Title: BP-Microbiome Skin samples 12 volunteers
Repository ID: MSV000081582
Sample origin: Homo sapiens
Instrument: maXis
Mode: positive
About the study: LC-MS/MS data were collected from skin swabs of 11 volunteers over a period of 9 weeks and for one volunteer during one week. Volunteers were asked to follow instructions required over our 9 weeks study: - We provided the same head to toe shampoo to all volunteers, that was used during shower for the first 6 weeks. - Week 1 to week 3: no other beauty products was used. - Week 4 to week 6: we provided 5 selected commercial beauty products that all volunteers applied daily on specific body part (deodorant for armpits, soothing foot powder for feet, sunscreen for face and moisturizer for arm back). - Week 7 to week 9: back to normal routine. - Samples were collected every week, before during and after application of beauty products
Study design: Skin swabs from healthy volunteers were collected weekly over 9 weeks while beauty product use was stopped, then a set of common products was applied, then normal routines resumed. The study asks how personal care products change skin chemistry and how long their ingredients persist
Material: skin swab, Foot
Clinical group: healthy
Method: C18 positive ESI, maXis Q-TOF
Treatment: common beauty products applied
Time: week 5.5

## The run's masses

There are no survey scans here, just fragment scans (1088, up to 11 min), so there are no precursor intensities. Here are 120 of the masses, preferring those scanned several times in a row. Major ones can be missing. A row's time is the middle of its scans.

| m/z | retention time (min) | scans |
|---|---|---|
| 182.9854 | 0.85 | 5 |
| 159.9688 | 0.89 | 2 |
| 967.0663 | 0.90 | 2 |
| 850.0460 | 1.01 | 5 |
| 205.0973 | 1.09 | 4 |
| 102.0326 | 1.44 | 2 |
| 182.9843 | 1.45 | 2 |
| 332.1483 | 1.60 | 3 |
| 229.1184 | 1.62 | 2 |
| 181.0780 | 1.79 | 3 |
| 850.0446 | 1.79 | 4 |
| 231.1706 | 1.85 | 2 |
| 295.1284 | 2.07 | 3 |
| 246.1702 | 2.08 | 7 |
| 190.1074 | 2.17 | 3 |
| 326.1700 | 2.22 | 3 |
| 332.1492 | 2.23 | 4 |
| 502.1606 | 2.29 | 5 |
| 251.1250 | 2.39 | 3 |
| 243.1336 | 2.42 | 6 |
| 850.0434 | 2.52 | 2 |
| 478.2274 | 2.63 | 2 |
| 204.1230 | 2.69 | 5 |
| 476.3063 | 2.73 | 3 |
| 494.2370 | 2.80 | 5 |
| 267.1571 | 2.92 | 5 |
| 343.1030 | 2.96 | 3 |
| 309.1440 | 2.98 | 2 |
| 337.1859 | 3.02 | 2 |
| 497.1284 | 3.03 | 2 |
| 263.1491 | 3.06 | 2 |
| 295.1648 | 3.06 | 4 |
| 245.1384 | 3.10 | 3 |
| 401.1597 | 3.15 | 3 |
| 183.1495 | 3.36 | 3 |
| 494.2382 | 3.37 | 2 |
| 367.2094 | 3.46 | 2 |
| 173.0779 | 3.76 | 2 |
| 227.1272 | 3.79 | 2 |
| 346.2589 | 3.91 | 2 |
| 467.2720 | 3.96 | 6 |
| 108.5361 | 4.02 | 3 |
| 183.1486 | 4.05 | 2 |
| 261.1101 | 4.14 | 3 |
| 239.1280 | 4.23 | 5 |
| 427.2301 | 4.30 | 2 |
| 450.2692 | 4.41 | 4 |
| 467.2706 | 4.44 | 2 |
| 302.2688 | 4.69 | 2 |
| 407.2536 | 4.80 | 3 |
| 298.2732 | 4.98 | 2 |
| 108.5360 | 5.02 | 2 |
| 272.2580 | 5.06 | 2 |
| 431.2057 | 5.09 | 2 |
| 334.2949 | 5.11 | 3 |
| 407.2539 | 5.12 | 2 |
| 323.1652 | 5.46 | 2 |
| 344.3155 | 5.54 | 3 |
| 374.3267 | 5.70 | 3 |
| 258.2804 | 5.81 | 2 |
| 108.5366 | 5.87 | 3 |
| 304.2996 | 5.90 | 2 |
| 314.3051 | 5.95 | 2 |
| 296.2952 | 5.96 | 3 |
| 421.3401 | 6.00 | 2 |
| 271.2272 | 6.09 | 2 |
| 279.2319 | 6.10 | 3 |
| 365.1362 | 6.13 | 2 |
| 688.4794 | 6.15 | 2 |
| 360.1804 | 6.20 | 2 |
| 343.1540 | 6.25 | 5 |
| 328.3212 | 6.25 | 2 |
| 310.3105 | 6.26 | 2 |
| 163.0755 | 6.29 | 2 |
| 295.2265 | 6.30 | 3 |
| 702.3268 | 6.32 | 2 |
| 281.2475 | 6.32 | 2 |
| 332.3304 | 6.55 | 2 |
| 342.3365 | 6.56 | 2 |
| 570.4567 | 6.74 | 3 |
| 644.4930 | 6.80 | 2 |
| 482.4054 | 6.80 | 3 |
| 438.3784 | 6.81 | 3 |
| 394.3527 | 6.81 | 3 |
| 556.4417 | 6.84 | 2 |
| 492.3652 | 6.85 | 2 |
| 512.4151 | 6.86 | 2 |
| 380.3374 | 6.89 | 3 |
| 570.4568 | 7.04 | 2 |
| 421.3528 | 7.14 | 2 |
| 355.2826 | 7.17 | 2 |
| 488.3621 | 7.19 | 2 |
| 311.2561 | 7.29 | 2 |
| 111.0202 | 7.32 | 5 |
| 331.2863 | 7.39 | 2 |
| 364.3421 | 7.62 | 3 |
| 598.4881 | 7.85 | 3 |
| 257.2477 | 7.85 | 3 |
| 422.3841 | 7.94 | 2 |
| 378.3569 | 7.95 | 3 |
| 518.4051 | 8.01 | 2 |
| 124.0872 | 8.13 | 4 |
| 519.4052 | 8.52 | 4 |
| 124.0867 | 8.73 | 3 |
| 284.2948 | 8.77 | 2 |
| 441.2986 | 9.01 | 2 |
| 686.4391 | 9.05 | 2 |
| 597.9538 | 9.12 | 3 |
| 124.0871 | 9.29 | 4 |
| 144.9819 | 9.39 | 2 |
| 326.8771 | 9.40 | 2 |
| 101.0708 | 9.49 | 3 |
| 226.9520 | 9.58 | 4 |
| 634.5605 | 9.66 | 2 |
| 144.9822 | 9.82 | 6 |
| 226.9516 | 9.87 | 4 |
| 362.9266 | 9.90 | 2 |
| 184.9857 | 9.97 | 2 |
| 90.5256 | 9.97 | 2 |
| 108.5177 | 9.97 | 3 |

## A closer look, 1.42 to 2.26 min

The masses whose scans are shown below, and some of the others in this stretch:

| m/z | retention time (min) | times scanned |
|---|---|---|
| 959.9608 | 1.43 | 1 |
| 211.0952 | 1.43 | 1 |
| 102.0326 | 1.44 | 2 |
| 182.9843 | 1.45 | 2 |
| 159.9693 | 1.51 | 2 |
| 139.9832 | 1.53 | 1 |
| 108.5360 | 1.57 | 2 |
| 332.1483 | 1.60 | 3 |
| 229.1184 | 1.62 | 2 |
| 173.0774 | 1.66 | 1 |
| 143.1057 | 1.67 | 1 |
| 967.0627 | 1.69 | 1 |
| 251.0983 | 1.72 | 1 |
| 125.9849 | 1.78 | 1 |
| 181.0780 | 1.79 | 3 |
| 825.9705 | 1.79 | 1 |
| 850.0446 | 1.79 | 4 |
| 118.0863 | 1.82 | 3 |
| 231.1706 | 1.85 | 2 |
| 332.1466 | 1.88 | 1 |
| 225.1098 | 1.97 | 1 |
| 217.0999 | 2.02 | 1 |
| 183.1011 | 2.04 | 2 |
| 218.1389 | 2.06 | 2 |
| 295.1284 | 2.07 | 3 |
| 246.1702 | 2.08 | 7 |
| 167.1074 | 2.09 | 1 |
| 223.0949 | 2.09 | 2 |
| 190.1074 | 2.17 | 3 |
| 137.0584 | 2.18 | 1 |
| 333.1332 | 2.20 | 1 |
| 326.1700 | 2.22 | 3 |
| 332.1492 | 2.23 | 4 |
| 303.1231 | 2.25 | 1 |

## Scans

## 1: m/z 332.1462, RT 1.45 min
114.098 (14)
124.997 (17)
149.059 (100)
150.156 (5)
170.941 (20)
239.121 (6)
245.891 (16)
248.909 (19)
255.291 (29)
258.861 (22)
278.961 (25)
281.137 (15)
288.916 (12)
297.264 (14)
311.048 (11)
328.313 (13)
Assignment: Best ion formula, uncertain: C18H22NO5+. A better scan would help confirm this. Much of the strong signal is not assigned to this ion.

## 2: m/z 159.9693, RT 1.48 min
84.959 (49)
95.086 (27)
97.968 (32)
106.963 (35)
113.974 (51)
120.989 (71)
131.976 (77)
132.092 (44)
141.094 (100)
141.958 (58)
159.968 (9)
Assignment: Neutral losses: H2O to 141.958. Best ion formula, uncertain: C4H2NO4S+. A better scan would help confirm this. Much of the strong signal is not assigned to this ion.

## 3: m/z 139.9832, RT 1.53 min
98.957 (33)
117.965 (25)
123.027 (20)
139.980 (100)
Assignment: Likely inorganic or metal-containing ion. A better scan would help confirm this. (p = 0.65)

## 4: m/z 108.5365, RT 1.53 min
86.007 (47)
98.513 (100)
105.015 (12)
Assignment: Likely inorganic or metal-containing ion. A better scan would help confirm this. (p = 0.73)

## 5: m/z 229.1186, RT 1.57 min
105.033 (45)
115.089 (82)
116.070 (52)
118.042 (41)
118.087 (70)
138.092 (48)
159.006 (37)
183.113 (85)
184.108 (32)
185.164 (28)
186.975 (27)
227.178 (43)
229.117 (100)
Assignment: Neutral losses: CH2O2 to 183.113. [M+H]+ of C10H16N2O4; a weak lead is Pyroglutamylvaline, CC(C)C(NC(=O)C1CCC(=O)N1)C(=O)O or something close to it. (p = 0.53) Class: Carboxylic acids and derivatives. A better scan would help confirm this.

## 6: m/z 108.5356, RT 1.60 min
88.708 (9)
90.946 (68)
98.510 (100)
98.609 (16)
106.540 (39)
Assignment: Likely inorganic or metal-containing ion. A better scan would help confirm this. (p = 0.76)

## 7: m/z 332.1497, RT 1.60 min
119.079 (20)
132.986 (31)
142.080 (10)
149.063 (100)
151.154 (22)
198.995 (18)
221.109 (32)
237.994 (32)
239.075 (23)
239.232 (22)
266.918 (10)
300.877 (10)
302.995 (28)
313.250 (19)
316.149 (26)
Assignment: Best ion formula, uncertain: C18H22NO5+. A better scan would help confirm this. Much of the strong signal is not assigned to this ion.

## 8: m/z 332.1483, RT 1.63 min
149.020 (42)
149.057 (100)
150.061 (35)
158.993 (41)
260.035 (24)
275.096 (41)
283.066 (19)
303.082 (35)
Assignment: Best ion formula, uncertain: C18H22NO5+. A better scan would help confirm this. Much of the strong signal is not assigned to this ion.

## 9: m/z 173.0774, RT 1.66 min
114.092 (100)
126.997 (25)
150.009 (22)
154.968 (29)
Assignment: Best ion formula, uncertain: C6H14NaO4+. Another ion of the same compound would help confirm this. Much of the strong signal is not assigned to this ion.

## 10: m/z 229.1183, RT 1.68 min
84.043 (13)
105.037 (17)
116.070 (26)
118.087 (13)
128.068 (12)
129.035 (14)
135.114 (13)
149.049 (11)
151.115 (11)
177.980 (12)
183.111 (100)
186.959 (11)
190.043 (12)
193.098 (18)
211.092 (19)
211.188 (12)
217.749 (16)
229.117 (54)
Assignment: Neutral losses: 2 H2O to 193.098, CH2O2 to 183.111. The ion is C10H17N2O4+. A better scan would help confirm this.

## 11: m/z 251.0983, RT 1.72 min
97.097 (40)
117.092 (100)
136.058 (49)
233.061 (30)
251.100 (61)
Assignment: Best ion formula, uncertain: C10H16N2NaO4+. Another ion of the same compound would help confirm this.

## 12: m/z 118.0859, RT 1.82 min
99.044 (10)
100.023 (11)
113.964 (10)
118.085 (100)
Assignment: Best ion formula, uncertain: C5H12NO2+. A better scan would help confirm this.

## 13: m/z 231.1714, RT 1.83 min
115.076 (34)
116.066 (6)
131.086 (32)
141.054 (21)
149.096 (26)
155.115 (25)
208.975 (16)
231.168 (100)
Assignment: By mass alone: 115.076 C6H11O2+. Formula candidates: C11H23N2O3+ 0.11. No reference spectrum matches.

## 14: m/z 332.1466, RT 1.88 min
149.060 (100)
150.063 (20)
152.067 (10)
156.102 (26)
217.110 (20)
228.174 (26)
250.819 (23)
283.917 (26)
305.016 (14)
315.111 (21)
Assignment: Best ion formula, uncertain: C18H22NO5+. A better scan would help confirm this. (p = 0.81)

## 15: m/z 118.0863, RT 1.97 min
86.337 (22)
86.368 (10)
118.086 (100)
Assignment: The ion is C5H12NO2+. A better scan would help confirm this.

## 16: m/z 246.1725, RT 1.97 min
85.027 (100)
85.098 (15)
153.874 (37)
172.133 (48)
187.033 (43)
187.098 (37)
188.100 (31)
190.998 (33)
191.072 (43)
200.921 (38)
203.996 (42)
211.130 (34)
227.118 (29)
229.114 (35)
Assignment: Neutral losses: C3H9N to 187.098. Best ion formula, uncertain: C12H24NO4+. A better scan would help confirm this. Much of the strong signal is not assigned to this ion.

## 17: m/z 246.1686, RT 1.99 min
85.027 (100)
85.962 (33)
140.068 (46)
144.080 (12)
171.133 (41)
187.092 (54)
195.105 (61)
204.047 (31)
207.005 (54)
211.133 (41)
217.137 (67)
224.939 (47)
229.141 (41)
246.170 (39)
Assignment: Neutral losses: NH3 to 229.141, H2O + NH3 to 211.133. Best ion formula, uncertain: C12H24NO4+. A better scan would help confirm this. Much of the strong signal is not assigned to this ion.

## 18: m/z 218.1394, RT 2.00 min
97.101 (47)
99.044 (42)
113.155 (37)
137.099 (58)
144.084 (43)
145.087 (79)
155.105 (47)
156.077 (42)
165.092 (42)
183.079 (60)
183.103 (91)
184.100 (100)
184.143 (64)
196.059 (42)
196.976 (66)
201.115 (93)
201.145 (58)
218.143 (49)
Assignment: Neutral losses: H2O + NH3 to 183.103. Best ion formula, uncertain: C10H20NO4+.

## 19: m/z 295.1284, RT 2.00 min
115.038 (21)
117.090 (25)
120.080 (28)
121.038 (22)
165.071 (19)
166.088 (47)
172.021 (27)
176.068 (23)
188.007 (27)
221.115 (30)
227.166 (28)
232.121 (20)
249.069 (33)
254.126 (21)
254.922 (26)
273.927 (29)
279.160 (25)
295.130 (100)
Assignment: The ion is C14H19N2O5+. A better scan would help confirm this.

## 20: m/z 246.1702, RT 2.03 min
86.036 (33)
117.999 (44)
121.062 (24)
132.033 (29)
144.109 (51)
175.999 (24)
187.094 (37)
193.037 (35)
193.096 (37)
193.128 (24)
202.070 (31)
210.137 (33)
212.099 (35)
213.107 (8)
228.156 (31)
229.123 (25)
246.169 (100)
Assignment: Best ion formula, uncertain: C12H24NO4+. A better scan would help confirm this. Much of the strong signal is not assigned to this ion.

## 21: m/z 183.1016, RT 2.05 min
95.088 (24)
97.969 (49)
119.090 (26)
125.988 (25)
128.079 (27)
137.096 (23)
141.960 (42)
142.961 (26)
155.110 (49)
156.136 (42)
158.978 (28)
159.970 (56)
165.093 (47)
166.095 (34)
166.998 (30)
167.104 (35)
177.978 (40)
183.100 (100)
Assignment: Neutral losses: CH2O2 to 137.096. The ion is C10H15O3+. A better scan would help confirm this. Much of the strong signal is not assigned to this ion.

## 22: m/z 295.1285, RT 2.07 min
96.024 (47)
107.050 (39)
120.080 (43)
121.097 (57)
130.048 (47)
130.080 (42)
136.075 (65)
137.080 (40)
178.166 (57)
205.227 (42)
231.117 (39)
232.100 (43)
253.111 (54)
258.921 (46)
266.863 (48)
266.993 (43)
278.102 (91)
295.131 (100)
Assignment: Neutral losses: NH3 to 278.102. Peaks explained: 278.102 C14H16NO5+, 136.075 C8H10NO+. Ion C14H19N2O5+, likely [M+H]+ of C14H18N2O5; structure open. Much of the strong signal is not assigned to this ion.

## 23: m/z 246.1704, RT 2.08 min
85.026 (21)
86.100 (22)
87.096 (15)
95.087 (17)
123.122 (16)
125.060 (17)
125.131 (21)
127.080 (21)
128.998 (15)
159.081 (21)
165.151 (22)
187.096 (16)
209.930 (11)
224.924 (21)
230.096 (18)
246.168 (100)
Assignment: Neutral losses: C3H9N to 187.096. Best ion formula, uncertain: C12H24NO4+. A better scan would help confirm this. Much of the strong signal is not assigned to this ion.

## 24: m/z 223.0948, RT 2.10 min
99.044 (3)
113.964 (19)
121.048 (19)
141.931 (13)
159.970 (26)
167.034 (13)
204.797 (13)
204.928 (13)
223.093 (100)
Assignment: The ion is C10H16NaO4+. Another ion of the same compound would help confirm this.

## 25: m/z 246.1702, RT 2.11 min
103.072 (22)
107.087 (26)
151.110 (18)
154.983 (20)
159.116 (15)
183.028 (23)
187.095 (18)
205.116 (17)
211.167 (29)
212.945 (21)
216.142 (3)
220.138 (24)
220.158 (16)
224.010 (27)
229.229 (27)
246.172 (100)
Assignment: Neutral losses: C3H9N to 187.095. Formula: undetermined. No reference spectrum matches.

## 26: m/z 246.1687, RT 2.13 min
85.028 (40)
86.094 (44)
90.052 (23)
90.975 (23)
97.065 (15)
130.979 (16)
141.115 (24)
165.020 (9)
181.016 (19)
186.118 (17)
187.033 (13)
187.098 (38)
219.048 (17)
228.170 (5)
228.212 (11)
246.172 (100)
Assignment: Best ion formula, uncertain: C12H24NO4+. A better scan would help confirm this.

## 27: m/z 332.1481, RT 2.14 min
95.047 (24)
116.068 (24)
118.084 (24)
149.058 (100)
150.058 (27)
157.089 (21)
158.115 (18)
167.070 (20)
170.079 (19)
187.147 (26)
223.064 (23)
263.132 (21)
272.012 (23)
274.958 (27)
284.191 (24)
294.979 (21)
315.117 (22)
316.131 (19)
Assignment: Best ion formula, uncertain: C18H22NO5+. A better scan would help confirm this. Much of the strong signal is not assigned to this ion.

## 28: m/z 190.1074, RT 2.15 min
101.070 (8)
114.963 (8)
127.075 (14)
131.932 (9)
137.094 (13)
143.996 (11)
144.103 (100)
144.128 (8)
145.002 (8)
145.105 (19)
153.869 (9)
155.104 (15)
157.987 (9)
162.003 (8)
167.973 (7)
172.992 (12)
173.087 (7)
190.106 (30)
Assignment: The ion is C8H16NO4+. (p = 0.98)

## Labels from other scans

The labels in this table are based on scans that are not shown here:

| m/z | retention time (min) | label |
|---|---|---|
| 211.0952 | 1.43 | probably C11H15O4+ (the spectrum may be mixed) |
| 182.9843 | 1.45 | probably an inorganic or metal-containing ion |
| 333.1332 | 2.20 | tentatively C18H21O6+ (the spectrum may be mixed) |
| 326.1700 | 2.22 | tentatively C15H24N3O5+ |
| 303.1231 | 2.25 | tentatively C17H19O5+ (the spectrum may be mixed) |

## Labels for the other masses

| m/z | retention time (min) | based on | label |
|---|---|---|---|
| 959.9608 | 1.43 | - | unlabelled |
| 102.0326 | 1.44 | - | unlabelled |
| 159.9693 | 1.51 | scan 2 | tentatively C4H2NO4S+ (the spectrum may be mixed) |
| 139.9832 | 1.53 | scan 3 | probably an inorganic or metal-containing ion |
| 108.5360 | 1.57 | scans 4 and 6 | probably an inorganic or metal-containing ion |
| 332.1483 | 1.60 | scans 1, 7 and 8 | tentatively C18H22NO5+ (the spectrum may be mixed) |
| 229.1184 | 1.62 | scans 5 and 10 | tentatively Pyroglutamylvaline or an isomer, C10H16N2O4 [M+H]+ |
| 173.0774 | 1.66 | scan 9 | tentatively C6H14NaO4+ (the spectrum may be mixed) |
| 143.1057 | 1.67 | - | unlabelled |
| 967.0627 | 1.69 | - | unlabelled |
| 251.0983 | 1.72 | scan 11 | tentatively C10H16N2NaO4+ |
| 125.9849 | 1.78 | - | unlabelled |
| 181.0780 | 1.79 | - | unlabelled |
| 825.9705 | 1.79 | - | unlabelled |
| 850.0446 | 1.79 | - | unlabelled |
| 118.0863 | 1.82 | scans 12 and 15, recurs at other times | tentatively C5H12NO2+ (perhaps background, or a peak's tail) |
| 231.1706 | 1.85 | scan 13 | unlabelled |
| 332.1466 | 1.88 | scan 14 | tentatively C18H22NO5+ |
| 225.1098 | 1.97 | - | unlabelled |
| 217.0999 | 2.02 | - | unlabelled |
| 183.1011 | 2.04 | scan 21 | probably C10H15O3+ (the spectrum may be mixed) |
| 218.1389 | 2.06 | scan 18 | tentatively C10H20NO4+ |
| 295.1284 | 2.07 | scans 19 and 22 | probably C14H18N2O5 [M+H]+ (the spectrum may be mixed) |
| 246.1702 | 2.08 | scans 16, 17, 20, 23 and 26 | tentatively C12H24NO4+ (the spectrum may be mixed) |
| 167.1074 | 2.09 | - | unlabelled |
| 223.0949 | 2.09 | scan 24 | probably C10H16NaO4+ |
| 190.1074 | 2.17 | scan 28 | C8H16NO4+ |
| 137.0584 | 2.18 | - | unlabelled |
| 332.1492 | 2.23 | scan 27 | tentatively C18H22NO5+ (the spectrum may be mixed) |